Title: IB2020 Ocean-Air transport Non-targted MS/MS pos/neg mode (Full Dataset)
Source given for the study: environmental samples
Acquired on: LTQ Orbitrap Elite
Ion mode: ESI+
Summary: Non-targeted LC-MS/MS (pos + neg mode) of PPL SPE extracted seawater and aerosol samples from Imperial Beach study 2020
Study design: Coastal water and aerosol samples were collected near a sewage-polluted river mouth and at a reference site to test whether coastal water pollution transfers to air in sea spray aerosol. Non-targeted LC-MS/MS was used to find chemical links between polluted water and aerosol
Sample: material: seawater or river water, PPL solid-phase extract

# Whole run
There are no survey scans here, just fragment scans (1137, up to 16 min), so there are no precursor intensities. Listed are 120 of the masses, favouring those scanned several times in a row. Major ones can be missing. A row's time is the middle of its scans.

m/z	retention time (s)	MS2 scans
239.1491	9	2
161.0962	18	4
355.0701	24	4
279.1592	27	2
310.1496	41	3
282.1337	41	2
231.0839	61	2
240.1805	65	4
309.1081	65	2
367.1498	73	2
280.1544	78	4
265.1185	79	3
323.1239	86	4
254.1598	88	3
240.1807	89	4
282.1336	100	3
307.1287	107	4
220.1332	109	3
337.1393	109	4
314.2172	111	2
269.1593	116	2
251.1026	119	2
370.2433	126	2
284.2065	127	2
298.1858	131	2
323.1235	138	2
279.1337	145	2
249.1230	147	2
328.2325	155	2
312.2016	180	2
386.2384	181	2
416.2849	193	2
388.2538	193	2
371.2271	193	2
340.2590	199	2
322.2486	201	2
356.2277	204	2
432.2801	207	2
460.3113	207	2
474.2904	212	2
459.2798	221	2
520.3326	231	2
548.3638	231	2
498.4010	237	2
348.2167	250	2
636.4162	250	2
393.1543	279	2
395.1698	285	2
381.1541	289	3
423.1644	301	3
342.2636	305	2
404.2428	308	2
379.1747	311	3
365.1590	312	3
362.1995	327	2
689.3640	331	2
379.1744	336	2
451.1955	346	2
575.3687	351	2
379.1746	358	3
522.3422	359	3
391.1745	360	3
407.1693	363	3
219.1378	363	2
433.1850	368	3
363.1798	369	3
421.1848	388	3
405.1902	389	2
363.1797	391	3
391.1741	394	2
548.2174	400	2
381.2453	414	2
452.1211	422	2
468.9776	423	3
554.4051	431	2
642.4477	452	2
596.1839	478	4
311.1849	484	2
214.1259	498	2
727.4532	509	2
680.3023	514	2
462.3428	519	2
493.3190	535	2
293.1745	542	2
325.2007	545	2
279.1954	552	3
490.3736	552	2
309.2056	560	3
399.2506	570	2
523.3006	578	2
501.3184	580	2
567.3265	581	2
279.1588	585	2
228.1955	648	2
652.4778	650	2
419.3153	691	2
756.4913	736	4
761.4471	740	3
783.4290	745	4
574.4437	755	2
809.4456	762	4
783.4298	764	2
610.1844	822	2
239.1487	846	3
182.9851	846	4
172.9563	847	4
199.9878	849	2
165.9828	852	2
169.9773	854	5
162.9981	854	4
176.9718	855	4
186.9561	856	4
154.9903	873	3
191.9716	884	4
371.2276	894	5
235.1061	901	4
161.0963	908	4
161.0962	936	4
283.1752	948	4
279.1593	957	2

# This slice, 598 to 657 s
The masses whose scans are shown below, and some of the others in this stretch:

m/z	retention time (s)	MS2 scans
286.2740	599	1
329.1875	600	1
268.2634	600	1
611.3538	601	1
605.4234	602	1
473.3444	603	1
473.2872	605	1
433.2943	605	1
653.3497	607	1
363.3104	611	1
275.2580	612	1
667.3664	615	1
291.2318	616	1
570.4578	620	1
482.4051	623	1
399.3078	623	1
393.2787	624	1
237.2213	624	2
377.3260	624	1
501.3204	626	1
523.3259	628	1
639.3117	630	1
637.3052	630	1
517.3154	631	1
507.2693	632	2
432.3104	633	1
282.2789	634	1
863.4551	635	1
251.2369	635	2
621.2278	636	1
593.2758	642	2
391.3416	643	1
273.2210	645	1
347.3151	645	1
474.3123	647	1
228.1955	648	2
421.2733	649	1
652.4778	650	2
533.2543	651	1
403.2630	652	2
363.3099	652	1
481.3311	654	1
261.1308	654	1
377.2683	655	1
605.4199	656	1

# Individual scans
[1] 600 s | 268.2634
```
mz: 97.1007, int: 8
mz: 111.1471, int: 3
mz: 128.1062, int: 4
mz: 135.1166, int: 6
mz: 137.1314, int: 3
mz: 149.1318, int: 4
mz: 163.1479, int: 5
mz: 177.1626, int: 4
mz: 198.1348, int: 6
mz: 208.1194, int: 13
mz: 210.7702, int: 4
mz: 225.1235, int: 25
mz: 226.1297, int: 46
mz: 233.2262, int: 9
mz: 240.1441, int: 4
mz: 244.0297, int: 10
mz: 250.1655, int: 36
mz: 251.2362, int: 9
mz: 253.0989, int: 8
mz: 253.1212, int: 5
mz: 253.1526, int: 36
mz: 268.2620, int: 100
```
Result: The ion is C17H34NO+. This ion alone may not settle the call.

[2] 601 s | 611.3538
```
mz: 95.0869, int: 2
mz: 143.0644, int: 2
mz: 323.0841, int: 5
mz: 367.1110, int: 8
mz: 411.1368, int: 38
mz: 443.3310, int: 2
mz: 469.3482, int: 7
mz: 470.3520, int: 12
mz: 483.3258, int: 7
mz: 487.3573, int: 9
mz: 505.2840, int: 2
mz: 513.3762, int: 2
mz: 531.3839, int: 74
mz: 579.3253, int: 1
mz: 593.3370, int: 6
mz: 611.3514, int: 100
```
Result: Best ion formula, uncertain: C27H57NaO11P+. Estimated probability 0.60.
Possible structures for C27H57O11P [M+Na]+ (probability):
- 14% CCCCCCCCCCCCCOCCOCCOCCOCCOCCOCCOCCOP(=O)(O)O (in silico)
- 86% something else
Peak assignments:
- 367.1110: C12H25NaO9P+
- 411.1368: C14H29NaO10P+
- 469.3482: C25H50NaO6+ loss of C2H7O5P
- 487.3573: C25H52NaO7+ loss of C2H5O4P
- 531.3839: C27H56NaO8+ loss of HPO3
- 611.3514: C27H57NaO11P+ (precursor)

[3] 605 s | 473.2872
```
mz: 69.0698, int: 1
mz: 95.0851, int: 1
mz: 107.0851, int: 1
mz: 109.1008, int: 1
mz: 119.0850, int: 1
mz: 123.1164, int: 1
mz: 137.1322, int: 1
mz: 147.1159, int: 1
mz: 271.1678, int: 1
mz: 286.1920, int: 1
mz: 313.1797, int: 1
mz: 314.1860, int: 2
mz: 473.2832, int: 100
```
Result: Likely formula C26H42O6 ([M+Na]+, ion C26H42NaO6+). This scan alone may not settle the call. Estimated probability 0.71.
Peak assignments:
- 69.0698: C5H9+
- 95.0851: C7H11+
- 107.0851: C8H11+
- 109.1008: C8H13+
- 119.0850: C9H11+
- 123.1164: C9H15+
- 137.1322: C10H17+
- 147.1159: C11H15+
- 271.1678: C18H23O2+
- 286.1920: C19H26O2+•
- 473.2832: C26H42NaO6+ (precursor)

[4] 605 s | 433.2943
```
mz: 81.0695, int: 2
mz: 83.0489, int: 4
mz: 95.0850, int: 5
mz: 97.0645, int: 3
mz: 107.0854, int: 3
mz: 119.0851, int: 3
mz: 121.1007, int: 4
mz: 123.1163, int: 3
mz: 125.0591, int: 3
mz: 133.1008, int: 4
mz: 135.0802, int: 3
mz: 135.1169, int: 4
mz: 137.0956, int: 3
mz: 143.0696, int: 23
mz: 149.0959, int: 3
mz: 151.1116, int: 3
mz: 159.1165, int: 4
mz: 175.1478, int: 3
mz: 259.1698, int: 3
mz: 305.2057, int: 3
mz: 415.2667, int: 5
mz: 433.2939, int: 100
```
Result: Best ion formula, uncertain: C26H41O5+. Estimated probability 0.81.
Peak assignments:
- 81.0695: C6H9+
- 83.0489: C5H7O+
- 95.0850: C7H11+
- 97.0645: C6H9O+
- 107.0854: C8H11+
- 119.0851: C9H11+
- 121.1007: C9H13+
- 123.1163: C9H15+
- 125.0591: C7H9O2+
- 133.1008: C10H13+
- 135.0802: C9H11O+
- 135.1169: C10H15+
- 137.0956: C9H13O+
- 143.0696: C7H11O3+
- 149.0959: C10H13O+
- 151.1116: C10H15O+
- 159.1165: C12H15+
- 175.1478: C13H19+
- 433.2939: C26H41O5+ (precursor)

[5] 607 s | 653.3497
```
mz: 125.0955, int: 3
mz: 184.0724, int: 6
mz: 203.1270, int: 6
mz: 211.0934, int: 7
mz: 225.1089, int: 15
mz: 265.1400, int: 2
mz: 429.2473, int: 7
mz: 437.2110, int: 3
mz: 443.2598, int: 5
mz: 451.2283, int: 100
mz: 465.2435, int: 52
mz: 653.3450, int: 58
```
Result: Likely formula C32H54O12 ([M+Na]+, ion C32H54NaO12+). Estimated probability 0.98.
Peak assignments:
- 203.1270: C10H19O4+
- 211.0934: C9H16NaO4+
- 225.1089: C10H18NaO4+
- 429.2473: C22H37O8+
- 443.2598: C21H40NaO8+
- 451.2283: C22H36NaO8+
- 465.2435: C23H38NaO8+ loss of C9H16O4
- 653.3450: C32H54NaO12+ (precursor)

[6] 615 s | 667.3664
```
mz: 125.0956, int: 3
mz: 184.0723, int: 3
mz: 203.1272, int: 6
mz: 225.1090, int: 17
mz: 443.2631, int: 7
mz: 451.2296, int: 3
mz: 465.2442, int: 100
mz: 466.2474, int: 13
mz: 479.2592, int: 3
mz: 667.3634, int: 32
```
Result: Likely formula C33H56O12 ([M+Na]+, ion C33H56NaO12+). Estimated probability 0.98.
Possible structures for C33H56O12 [M+Na]+ (probability):
- 20% COC(=O)CCCCCCCC(=O)OCC(COC(=O)CCCCCCCC(=O)OC)OC(=O)CCCCCCCC(=O)OC (in silico)
- 80% something else
Peak assignments:
- 203.1272: C10H19O4+
- 225.1090: C10H18NaO4+
- 443.2631: C23H39O8+
- 465.2442: C23H38NaO8+
- 667.3634: C33H56NaO12+ (precursor)

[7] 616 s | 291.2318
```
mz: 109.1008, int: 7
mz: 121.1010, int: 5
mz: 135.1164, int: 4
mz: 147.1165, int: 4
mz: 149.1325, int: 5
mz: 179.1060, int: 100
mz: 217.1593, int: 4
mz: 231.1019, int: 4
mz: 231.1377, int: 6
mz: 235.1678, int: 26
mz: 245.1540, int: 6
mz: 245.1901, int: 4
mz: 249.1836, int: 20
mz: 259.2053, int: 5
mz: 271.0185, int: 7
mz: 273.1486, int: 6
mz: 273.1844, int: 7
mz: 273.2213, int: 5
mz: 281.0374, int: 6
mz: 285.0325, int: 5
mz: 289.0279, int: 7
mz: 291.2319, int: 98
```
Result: Likely formula C19H30O2 ([M+H]+, ion C19H31O2+). Estimated probability 0.74.
Peak assignments:
- 109.1008: C8H13+ loss of C11H18O2
- 121.1010: C9H13+ loss of C10H18O2
- 135.1164: C10H15+ loss of C9H16O2
- 147.1165: C11H15+ loss of C8H16O2
- 149.1325: C11H17+ loss of C8H14O2
- 179.1060: C11H15O2+ loss of C8H16
- 235.1678: C15H23O2+ loss of C4H8
- 249.1836: C16H25O2+ loss of C3H6
- 259.2053: C18H27O+ loss of CH4O
- 291.2319: C19H31O2+ (precursor)

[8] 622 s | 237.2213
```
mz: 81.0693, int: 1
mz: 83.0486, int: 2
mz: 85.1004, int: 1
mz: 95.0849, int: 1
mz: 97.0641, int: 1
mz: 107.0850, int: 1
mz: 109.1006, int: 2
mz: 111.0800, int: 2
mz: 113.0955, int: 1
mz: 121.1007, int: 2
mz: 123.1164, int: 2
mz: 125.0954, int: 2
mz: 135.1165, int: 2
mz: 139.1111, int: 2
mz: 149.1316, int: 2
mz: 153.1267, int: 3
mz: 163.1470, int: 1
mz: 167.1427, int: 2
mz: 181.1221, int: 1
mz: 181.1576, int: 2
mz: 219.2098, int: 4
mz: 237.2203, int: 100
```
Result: The ion is C16H29O+. Estimated probability 1.00.
Peak assignments:
- 81.0693: C6H9+ loss of C10H20O
- 83.0486: C5H7O+ loss of C11H22
- 85.1004: C6H13+ loss of C10H16O
- 95.0849: C7H11+ loss of C9H18O
- 97.0641: C6H9O+ loss of C10H20
- 107.0850: C8H11+ loss of C8H18O
- 109.1006: C8H13+ loss of C8H16O
- 111.0800: C7H11O+ loss of C9H18
- 113.0955: C7H13O+ loss of C9H16
- 121.1007: C9H13+ loss of C7H16O
- 123.1164: C9H15+ loss of C7H14O
- 125.0954: C8H13O+ loss of C8H16
- 135.1165: C10H15+ loss of C6H14O
- 139.1111: C9H15O+ loss of C7H14
- 149.1316: C11H17+ loss of C5H12O
- 153.1267: C10H17O+ loss of C6H12
- 163.1470: C12H19+ loss of C4H10O
- 167.1427: C11H19O+ loss of C5H10
- 181.1576: C12H21O+ loss of C4H8
- 219.2098: C16H27+ loss of H2O
- 237.2203: C16H29O+ (precursor)

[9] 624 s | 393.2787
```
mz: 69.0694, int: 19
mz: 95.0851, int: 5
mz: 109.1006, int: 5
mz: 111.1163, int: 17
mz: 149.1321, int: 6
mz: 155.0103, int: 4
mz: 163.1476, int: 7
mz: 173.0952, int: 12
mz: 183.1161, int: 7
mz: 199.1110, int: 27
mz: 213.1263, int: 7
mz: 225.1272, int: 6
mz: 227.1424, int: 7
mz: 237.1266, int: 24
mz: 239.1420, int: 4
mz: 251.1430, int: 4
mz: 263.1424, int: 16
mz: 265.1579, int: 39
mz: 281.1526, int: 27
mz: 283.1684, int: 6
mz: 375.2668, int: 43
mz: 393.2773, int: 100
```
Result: The ion is C27H37O2+. Estimated probability 0.97.
Peak assignments:
- 69.0694: C5H9+
- 95.0851: C7H11+
- 109.1006: C8H13+
- 111.1163: C8H15+
- 149.1321: C11H17+
- 163.1476: C12H19+
- 173.0952: C12H13O+
- 183.1161: C14H15+
- 199.1110: C14H15O+ loss of C13H22O
- 213.1263: C15H17O+ loss of C12H20O
- 225.1272: C16H17O+ loss of C11H20O
- 227.1424: C16H19O+ loss of C11H18O
- 237.1266: C17H17O+ loss of C10H20O
- 239.1420: C17H19O+ loss of C10H18O
- 263.1424: C19H19O+ loss of C8H18O
- 265.1579: C19H21O+ loss of C8H16O
- 281.1526: C19H21O2+ loss of C8H16
- 283.1684: C19H23O2+ loss of C8H14
- 375.2668: C27H35O+ loss of H2O
- 393.2773: C27H37O2+ (precursor)

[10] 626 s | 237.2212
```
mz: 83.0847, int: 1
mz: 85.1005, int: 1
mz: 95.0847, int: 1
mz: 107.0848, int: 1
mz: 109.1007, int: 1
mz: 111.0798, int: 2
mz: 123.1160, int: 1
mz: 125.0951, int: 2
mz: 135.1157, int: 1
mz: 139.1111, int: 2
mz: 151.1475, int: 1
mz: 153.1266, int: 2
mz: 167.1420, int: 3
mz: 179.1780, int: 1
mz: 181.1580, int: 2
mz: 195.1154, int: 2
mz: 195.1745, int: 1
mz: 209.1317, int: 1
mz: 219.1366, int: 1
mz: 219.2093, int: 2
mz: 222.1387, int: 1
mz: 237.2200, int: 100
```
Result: The ion is C16H29O+. Estimated probability 0.98.
Peak assignments:
- 83.0847: C6H11+ loss of C10H18O
- 85.1005: C6H13+ loss of C10H16O
- 95.0847: C7H11+ loss of C9H18O
- 107.0848: C8H11+ loss of C8H18O
- 109.1007: C8H13+ loss of C8H16O
- 111.0798: C7H11O+ loss of C9H18
- 123.1160: C9H15+ loss of C7H14O
- 125.0951: C8H13O+ loss of C8H16
- 135.1157: C10H15+ loss of C6H14O
- 139.1111: C9H15O+ loss of C7H14
- 151.1475: C11H19+ loss of C5H10O
- 153.1266: C10H17O+ loss of C6H12
- 167.1420: C11H19O+ loss of C5H10
- 179.1780: C13H23+ loss of C3H6O
- 181.1580: C12H21O+ loss of C4H8
- 219.2093: C16H27+ loss of H2O
- 237.2200: C16H29O+ (precursor)

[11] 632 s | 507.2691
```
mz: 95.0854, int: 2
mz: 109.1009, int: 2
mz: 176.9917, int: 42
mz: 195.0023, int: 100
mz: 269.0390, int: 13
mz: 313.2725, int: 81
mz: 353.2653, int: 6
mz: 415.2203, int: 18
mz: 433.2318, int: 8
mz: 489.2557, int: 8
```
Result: Candidate ion formulas, none certain: C22H45NaO9P+, score 0.79. Top candidate: [M+Na]+ of C22H45O9P. If C22H45NaO9P+: assigned ions: 489.2557 C22H43NaO8P+, 415.2203 C19H37NaO6P+, 353.2653 C19H38NaO4+, 313.2725 C19H37O3+, 269.0390 C6H15NaO8P+, 195.0023 C3H9NaO6P+, 176.9917 C3H7NaO5P+. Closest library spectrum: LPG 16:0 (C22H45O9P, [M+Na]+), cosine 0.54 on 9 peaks; too weak to name it.

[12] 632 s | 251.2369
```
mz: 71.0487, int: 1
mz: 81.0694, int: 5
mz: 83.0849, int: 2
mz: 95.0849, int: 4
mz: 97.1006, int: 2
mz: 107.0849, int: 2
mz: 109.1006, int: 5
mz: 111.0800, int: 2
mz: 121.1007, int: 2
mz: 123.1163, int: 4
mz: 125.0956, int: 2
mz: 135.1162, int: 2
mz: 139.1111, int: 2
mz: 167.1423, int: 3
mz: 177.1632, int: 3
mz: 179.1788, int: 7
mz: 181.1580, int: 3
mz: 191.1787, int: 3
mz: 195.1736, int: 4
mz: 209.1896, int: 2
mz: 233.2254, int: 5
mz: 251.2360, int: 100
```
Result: Likely formula C17H30O ([M+H]+, ion C17H31O+). Estimated probability 0.90.
Possible structures for C17H30O [M+H]+ (probability):
- 26% 5,5-dimethyl-3-nonylcyclohex-2-en-1-one, CCCCCCCCCC1=CC(=O)CC(C)(C)C1
- 74% something else
Peak assignments:
- 71.0487: C4H7O+ loss of C13H24
- 81.0694: C6H9+ loss of C11H22O
- 83.0849: C6H11+ loss of C11H20O
- 95.0849: C7H11+ loss of C10H20O
- 97.1006: C7H13+ loss of C10H18O
- 107.0849: C8H11+ loss of C9H20O
- 109.1006: C8H13+ loss of C9H18O
- 111.0800: C7H11O+ loss of C10H20
- 121.1007: C9H13+ loss of C8H18O
- 123.1163: C9H15+ loss of C8H16O
- 125.0956: C8H13O+ loss of C9H18
- 135.1162: C10H15+ loss of C7H16O
- 139.1111: C9H15O+ loss of C8H16
- 167.1423: C11H19O+ loss of C6H12
- 177.1632: C13H21+ loss of C4H10O
- 179.1788: C13H23+ loss of C4H8O
- 181.1580: C12H21O+ loss of C5H10
- 191.1787: C14H23+ loss of C3H8O
- 195.1736: C13H23O+ loss of C4H8
- 209.1896: C14H25O+ loss of C3H6
- 233.2254: C17H29+ loss of H2O
- 251.2360: C17H31O+ (precursor)

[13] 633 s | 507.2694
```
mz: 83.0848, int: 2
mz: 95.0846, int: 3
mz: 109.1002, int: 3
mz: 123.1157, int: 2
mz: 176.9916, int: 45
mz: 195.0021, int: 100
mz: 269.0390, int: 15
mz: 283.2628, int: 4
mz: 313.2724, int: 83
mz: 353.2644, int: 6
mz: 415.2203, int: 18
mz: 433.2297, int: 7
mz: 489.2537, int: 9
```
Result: [M+Na]+ of LPG 16:0, C22H45O9P. Estimated probability 0.93.
Peak assignments:
- 176.9916: C3H7NaO5P+
- 195.0021: C3H9NaO6P+
- 269.0390: C6H15NaO8P+
- 313.2724: C19H37O3+ loss of C3H8NaO6P
- 353.2644: C19H38NaO4+ loss of C3H7O5P
- 415.2203: C19H37NaO6P+ loss of C3H8O3
- 433.2297: C19H39NaO7P+ loss of C3H6O2

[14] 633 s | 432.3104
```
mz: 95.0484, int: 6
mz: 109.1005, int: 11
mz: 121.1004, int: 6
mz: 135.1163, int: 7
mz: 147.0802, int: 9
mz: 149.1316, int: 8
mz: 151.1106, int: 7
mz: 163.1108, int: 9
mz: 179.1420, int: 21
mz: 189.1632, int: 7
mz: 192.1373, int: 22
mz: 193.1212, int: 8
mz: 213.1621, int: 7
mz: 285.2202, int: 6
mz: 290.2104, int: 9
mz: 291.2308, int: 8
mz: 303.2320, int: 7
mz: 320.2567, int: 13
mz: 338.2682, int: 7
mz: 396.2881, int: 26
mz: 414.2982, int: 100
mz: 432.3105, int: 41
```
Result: The ion is C26H42NO4+. Estimated probability 0.99.
Peak assignments:
- 95.0484: C6H7O+
- 109.1005: C8H13+
- 121.1004: C9H13+
- 135.1163: C10H15+
- 147.0802: C10H11O+
- 149.1316: C11H17+
- 151.1106: C10H15O+
- 163.1108: C11H15O+
- 179.1420: C12H19O+
- 189.1632: C14H21+
- 192.1373: C12H18NO+
- 193.1212: C12H17O2+
- 213.1621: C16H21+
- 285.2202: C20H29O+ loss of C6H13NO3
- 290.2104: C18H28NO2+ loss of C8H14O2
- 291.2308: C19H31O2+ loss of C7H11NO2
- 320.2567: C20H34NO2+ loss of C6H8O2
- 338.2682: C20H36NO3+ loss of C6H6O
- 396.2881: C26H38NO2+ loss of 2 H2O
- 414.2982: C26H40NO3+ loss of H2O
- 432.3105: C26H42NO4+ (precursor)

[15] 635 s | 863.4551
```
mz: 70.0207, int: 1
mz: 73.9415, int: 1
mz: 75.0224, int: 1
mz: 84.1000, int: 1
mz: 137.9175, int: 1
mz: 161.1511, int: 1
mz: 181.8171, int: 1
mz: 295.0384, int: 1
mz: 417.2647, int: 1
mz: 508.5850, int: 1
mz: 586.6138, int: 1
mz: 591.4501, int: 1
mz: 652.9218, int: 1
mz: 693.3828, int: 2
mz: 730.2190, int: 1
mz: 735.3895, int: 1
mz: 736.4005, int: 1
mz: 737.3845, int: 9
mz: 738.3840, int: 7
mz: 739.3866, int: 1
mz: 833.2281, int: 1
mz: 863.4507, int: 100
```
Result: Likely formula C47H68O13 ([M+Na]+, ion C47H68NaO13+). This ion alone may not settle the call. Estimated probability 0.84.
Peak assignments:
- 591.4501: C41H60NaO+
- 693.3828: C37H57O12+ loss of C10H11NaO
- 863.4507: C47H68NaO13+ (precursor)

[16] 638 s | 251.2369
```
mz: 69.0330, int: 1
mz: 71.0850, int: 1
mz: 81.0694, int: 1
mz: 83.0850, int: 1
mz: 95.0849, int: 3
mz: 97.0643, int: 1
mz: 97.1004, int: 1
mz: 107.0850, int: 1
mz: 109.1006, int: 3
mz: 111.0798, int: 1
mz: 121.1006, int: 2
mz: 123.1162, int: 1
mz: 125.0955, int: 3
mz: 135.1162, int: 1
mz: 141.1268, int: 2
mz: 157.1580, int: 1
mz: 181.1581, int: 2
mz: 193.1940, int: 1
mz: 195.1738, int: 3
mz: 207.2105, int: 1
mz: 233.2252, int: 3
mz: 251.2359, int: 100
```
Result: Likely formula C17H30O ([M+H]+, ion C17H31O+). Estimated probability 0.91.
Possible structures for C17H30O [M+H]+ (probability):
- 26% 5,5-dimethyl-3-nonylcyclohex-2-en-1-one, CCCCCCCCCC1=CC(=O)CC(C)(C)C1
- 74% something else
Peak assignments:
- 69.0330: C4H5O+ loss of C13H26
- 71.0850: C5H11+ loss of C12H20O
- 81.0694: C6H9+ loss of C11H22O
- 83.0850: C6H11+ loss of C11H20O
- 95.0849: C7H11+ loss of C10H20O
- 97.0643: C6H9O+ loss of C11H22
- 97.1004: C7H13+ loss of C10H18O
- 107.0850: C8H11+ loss of C9H20O
- 109.1006: C8H13+ loss of C9H18O
- 111.0798: C7H11O+ loss of C10H20
- 121.1006: C9H13+ loss of C8H18O
- 123.1162: C9H15+ loss of C8H16O
- 125.0955: C8H13O+ loss of C9H18
- 135.1162: C10H15+ loss of C7H16O
- 141.1268: C9H17O+ loss of C8H14
- 157.1580: C10H21O+ loss of C7H10
- 181.1581: C12H21O+ loss of C5H10
- 193.1940: C14H25+ loss of C3H6O
- 195.1738: C13H23O+ loss of C4H8
- 207.2105: C15H27+ loss of C2H4O
- 233.2252: C17H29+ loss of H2O
- 251.2359: C17H31O+ (precursor)

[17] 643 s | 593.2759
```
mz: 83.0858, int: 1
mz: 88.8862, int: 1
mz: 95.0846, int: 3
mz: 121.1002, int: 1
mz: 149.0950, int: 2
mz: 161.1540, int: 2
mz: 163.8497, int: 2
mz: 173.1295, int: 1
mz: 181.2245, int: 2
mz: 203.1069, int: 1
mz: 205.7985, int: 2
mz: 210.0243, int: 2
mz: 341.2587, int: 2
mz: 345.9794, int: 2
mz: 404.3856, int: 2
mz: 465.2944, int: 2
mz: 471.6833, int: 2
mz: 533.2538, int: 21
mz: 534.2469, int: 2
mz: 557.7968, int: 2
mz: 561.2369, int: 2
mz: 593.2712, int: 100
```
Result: Precursor loses C2H4O2 to 533.2538. Low-mass fragments fit 149.0950 C10H13O+, 121.1002 C9H13+, 95.0846 C7H11+. Formula: undetermined. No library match.

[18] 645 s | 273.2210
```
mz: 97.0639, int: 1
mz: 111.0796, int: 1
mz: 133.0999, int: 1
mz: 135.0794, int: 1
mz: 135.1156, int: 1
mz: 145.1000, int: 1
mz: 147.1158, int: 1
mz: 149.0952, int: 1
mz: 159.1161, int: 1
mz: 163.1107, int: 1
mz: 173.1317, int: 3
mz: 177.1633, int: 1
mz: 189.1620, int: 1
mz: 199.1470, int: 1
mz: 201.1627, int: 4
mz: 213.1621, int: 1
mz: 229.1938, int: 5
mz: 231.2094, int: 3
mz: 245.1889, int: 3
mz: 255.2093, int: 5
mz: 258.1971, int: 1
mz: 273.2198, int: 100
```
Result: The ion is C19H29O+. Estimated probability 1.00.
Peak assignments:
- 97.0639: C6H9O+ loss of C13H20
- 111.0796: C7H11O+ loss of C12H18
- 133.0999: C10H13+ loss of C9H16O
- 135.0794: C9H11O+ loss of C10H18
- 135.1156: C10H15+ loss of C9H14O
- 145.1000: C11H13+ loss of C8H16O
- 147.1158: C11H15+ loss of C8H14O
- 149.0952: C10H13O+ loss of C9H16
- 159.1161: C12H15+ loss of C7H14O
- 163.1107: C11H15O+ loss of C8H14
- 173.1317: C13H17+ loss of C6H12O
- 177.1633: C13H21+ loss of C6H8O
- 189.1620: C14H21+ loss of C5H8O
- 199.1470: C15H19+ loss of C4H10O
- 201.1627: C15H21+ loss of C4H8O
- 213.1621: C16H21+ loss of C3H8O
- 229.1938: C17H25+ loss of C2H4O
- 231.2094: C17H27+ loss of C2H2O
- 245.1889: C17H25O+ loss of C2H4
- 255.2093: C19H27+ loss of H2O
- 258.1971: C18H26O+•
- 273.2198: C19H29O+ (precursor)

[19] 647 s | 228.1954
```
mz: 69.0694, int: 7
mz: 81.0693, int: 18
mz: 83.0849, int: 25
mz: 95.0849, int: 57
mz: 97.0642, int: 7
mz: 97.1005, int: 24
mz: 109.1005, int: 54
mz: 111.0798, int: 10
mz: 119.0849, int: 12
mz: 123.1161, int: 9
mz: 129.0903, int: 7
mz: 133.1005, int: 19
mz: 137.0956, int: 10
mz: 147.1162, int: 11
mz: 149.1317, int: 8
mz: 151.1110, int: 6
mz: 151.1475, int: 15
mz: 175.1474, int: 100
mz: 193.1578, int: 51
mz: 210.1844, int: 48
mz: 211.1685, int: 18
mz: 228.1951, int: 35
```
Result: The ion is C13H26NO2+. Estimated probability 1.00. Likely class: Fatty Acyls.
Peak assignments:
- 69.0694: C5H9+ loss of C8H17NO2
- 81.0693: C6H9+ loss of C7H17NO2
- 83.0849: C6H11+ loss of C7H15NO2
- 95.0849: C7H11+ loss of C6H15NO2
- 97.0642: C6H9O+ loss of C7H17NO
- 97.1005: C7H13+ loss of C6H13NO2
- 109.1005: C8H13+ loss of C5H13NO2
- 111.0798: C7H11O+ loss of C6H15NO
- 119.0849: C9H11+
- 123.1161: C9H15+ loss of C4H11NO2
- 129.0903: C7H13O2+ loss of C6H13N
- 133.1005: C10H13+
- 147.1162: C11H15+
- 149.1317: C11H17+
- 151.1110: C10H15O+
- 151.1475: C11H19+ loss of C2H7NO2
- 175.1474: C13H19+ loss of 2 H2O + NH3
- 193.1578: C13H21O+ loss of H2O + NH3
- 210.1844: C13H24NO+ loss of H2O
- 211.1685: C13H23O2+ loss of NH3
- 228.1951: C13H26NO2+ (precursor)

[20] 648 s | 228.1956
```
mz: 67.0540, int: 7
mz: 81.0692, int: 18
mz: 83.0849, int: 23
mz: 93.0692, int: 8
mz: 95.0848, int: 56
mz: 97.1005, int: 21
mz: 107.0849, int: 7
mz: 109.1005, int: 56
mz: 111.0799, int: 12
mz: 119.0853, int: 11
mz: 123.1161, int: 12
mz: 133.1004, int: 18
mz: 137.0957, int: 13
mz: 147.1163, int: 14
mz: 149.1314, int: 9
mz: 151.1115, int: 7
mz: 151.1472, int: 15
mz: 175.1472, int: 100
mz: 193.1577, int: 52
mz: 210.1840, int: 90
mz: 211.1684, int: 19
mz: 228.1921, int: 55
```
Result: The ion is C13H26NO2+. Estimated probability 1.00. Likely class: Fatty Acyls.
Peak assignments:
- 67.0540: C5H7+ loss of C8H19NO2
- 81.0692: C6H9+ loss of C7H17NO2
- 83.0849: C6H11+ loss of C7H15NO2
- 93.0692: C7H9+
- 95.0848: C7H11+ loss of C6H15NO2
- 97.1005: C7H13+ loss of C6H13NO2
- 107.0849: C8H11+
- 109.1005: C8H13+ loss of C5H13NO2
- 111.0799: C7H11O+ loss of C6H15NO
- 119.0853: C9H11+
- 123.1161: C9H15+ loss of C4H11NO2
- 133.1004: C10H13+
- 147.1163: C11H15+
- 149.1314: C11H17+
- 151.1115: C10H15O+
- 151.1472: C11H19+ loss of C2H7NO2
- 175.1472: C13H19+ loss of 2 H2O + NH3
- 193.1577: C13H21O+ loss of H2O + NH3
- 210.1840: C13H24NO+ loss of H2O
- 211.1684: C13H23O2+ loss of NH3
- 228.1921: C13H26NO2+ (precursor)

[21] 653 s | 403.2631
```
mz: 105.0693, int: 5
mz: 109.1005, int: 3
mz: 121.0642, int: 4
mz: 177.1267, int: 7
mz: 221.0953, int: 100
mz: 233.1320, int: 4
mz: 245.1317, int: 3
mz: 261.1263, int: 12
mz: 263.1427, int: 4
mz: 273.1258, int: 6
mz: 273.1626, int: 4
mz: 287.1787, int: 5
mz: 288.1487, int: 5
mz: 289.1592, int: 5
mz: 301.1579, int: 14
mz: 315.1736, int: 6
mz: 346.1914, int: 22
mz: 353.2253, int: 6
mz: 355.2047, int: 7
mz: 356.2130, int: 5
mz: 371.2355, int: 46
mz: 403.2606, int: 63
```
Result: Best ion formula, uncertain: C28H35O2+. Estimated probability 0.61.
Peak assignments:
- 105.0693: C8H9+
- 177.1267: C12H17O+
- 221.0953: C16H13O+ loss of C12H22O
- 233.1320: C18H17+ loss of C10H18O2
- 261.1263: C19H17O+ loss of C9H18O
- 273.1258: C20H17O+ loss of C8H18O
- 273.1626: C21H21+ loss of C7H14O2
- 287.1787: C22H23+ loss of C6H12O2
- 301.1579: C22H21O+ loss of C6H14O
- 315.1736: C23H23O+ loss of C5H12O
- 346.1914: C24H26O2+•
- 353.2253: C27H29+
- 355.2047: C26H27O+
- 371.2355: C27H31O+ loss of CH4O
- 403.2606: C28H35O2+ (precursor)

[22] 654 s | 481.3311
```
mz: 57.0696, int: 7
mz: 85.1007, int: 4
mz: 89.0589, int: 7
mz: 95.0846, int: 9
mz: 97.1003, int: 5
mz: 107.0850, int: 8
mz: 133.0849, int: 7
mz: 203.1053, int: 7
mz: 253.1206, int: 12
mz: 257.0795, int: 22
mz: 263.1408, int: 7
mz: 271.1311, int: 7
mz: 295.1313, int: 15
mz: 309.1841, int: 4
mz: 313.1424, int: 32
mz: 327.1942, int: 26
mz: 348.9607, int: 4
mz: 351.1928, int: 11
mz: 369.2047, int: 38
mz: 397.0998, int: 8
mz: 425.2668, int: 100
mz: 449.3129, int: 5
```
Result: Best ion formula, uncertain: C31H45O4+. Estimated probability 0.78.
Peak assignments:
- 57.0696: C4H9+
- 85.1007: C6H13+
- 95.0846: C7H11+
- 97.1003: C7H13+
- 107.0850: C8H11+
- 203.1053: C13H15O2+
- 253.1206: C17H17O2+
- 257.0795: C15H13O4+
- 271.1311: C17H19O3+
- 295.1313: C19H19O3+ loss of C12H26O
- 309.1841: C21H25O2+ loss of C10H20O2
- 313.1424: C19H21O4+ loss of C12H24
- 327.1942: C21H27O3+ loss of C10H18O
- 351.1928: C23H27O3+ loss of C8H18O
- 369.2047: C23H29O4+ loss of C8H16
- 425.2668: C27H37O4+ loss of C4H8

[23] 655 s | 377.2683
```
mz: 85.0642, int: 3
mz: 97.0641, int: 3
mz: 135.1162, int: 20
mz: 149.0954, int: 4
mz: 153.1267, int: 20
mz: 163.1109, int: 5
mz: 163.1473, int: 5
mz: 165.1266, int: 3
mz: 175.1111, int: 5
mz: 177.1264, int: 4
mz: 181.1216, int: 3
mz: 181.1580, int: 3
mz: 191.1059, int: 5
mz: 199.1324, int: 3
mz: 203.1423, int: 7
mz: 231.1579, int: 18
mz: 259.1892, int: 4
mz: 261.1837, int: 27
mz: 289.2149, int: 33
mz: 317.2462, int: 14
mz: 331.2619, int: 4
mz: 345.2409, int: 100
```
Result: The ion is C23H37O4+. Estimated probability 0.99.
Peak assignments:
- 135.1162: C10H15+
- 153.1267: C10H17O+
- 163.1109: C11H15O+
- 163.1473: C12H19+
- 175.1111: C12H15O+
- 191.1059: C12H15O2+ loss of C11H22O2
- 203.1423: C14H19O+ loss of C9H18O3
- 231.1579: C12H23O4+ loss of C11H14
- 259.1892: C14H27O4+ loss of C9H10
- 261.1837: C17H25O2+ loss of C6H12O2
- 289.2149: C19H29O2+ loss of C4H8O2
- 317.2462: C21H33O2+ loss of C2H4O2
- 345.2409: C22H33O3+ loss of CH4O

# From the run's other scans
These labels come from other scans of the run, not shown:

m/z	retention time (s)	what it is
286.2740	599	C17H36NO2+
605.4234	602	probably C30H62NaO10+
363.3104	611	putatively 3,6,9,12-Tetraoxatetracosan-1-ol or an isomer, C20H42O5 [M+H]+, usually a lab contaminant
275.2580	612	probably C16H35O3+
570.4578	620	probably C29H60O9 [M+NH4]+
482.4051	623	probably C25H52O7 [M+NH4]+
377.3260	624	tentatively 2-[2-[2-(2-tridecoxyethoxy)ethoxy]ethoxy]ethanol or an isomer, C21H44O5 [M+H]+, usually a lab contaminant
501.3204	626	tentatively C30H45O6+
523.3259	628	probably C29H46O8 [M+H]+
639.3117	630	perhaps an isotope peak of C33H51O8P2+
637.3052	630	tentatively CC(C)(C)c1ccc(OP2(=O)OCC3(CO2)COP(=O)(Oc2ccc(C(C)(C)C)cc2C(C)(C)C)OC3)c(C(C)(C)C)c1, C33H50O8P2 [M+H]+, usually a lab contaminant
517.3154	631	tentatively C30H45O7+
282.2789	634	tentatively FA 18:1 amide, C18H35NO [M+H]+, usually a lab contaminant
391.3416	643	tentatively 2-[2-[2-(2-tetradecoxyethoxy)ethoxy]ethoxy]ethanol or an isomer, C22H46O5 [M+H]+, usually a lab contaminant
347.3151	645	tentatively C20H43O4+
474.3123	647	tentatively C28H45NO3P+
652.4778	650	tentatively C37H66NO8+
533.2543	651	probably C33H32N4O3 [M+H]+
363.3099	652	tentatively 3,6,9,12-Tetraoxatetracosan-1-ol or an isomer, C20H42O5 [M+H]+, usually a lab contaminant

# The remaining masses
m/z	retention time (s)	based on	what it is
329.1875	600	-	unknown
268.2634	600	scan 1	probably C17H34NO+
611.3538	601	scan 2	tentatively C27H57NaO11P+
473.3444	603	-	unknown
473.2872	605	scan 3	probably C26H42O6 [M+Na]+
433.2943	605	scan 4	tentatively C26H41O5+
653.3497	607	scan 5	probably C32H54O12 [M+Na]+
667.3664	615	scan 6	probably C33H56O12 [M+Na]+
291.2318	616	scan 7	probably C19H30O2 [M+H]+
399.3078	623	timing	probably [M+Na]+ of the molecule that gives 377.3260 (C21H44O5), usually a lab contaminant
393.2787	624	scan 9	C27H37O2+
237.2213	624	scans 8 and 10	C16H29O+
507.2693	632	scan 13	LPG 16:0, C22H45O9P [M+Na]+
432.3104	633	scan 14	C26H42NO4+
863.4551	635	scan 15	probably C47H68O13 [M+Na]+
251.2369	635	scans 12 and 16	probably C17H30O [M+H]+
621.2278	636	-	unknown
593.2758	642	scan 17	unknown
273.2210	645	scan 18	C19H29O+
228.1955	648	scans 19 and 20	C13H26NO2+
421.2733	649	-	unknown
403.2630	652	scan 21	tentatively C28H35O2+
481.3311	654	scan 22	tentatively C31H45O4+
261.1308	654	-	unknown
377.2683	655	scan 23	C23H37O4+
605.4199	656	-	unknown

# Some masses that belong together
- At 624 s, 2 masses probably come from one molecule, tentatively 2-[2-[2-(2-tridecoxyethoxy)ethoxy]ethoxy]ethanol or an isomer (C21H44O5), usually a lab contaminant: 377.3260 [M+H]+ and 399.3078 [M+Na]+.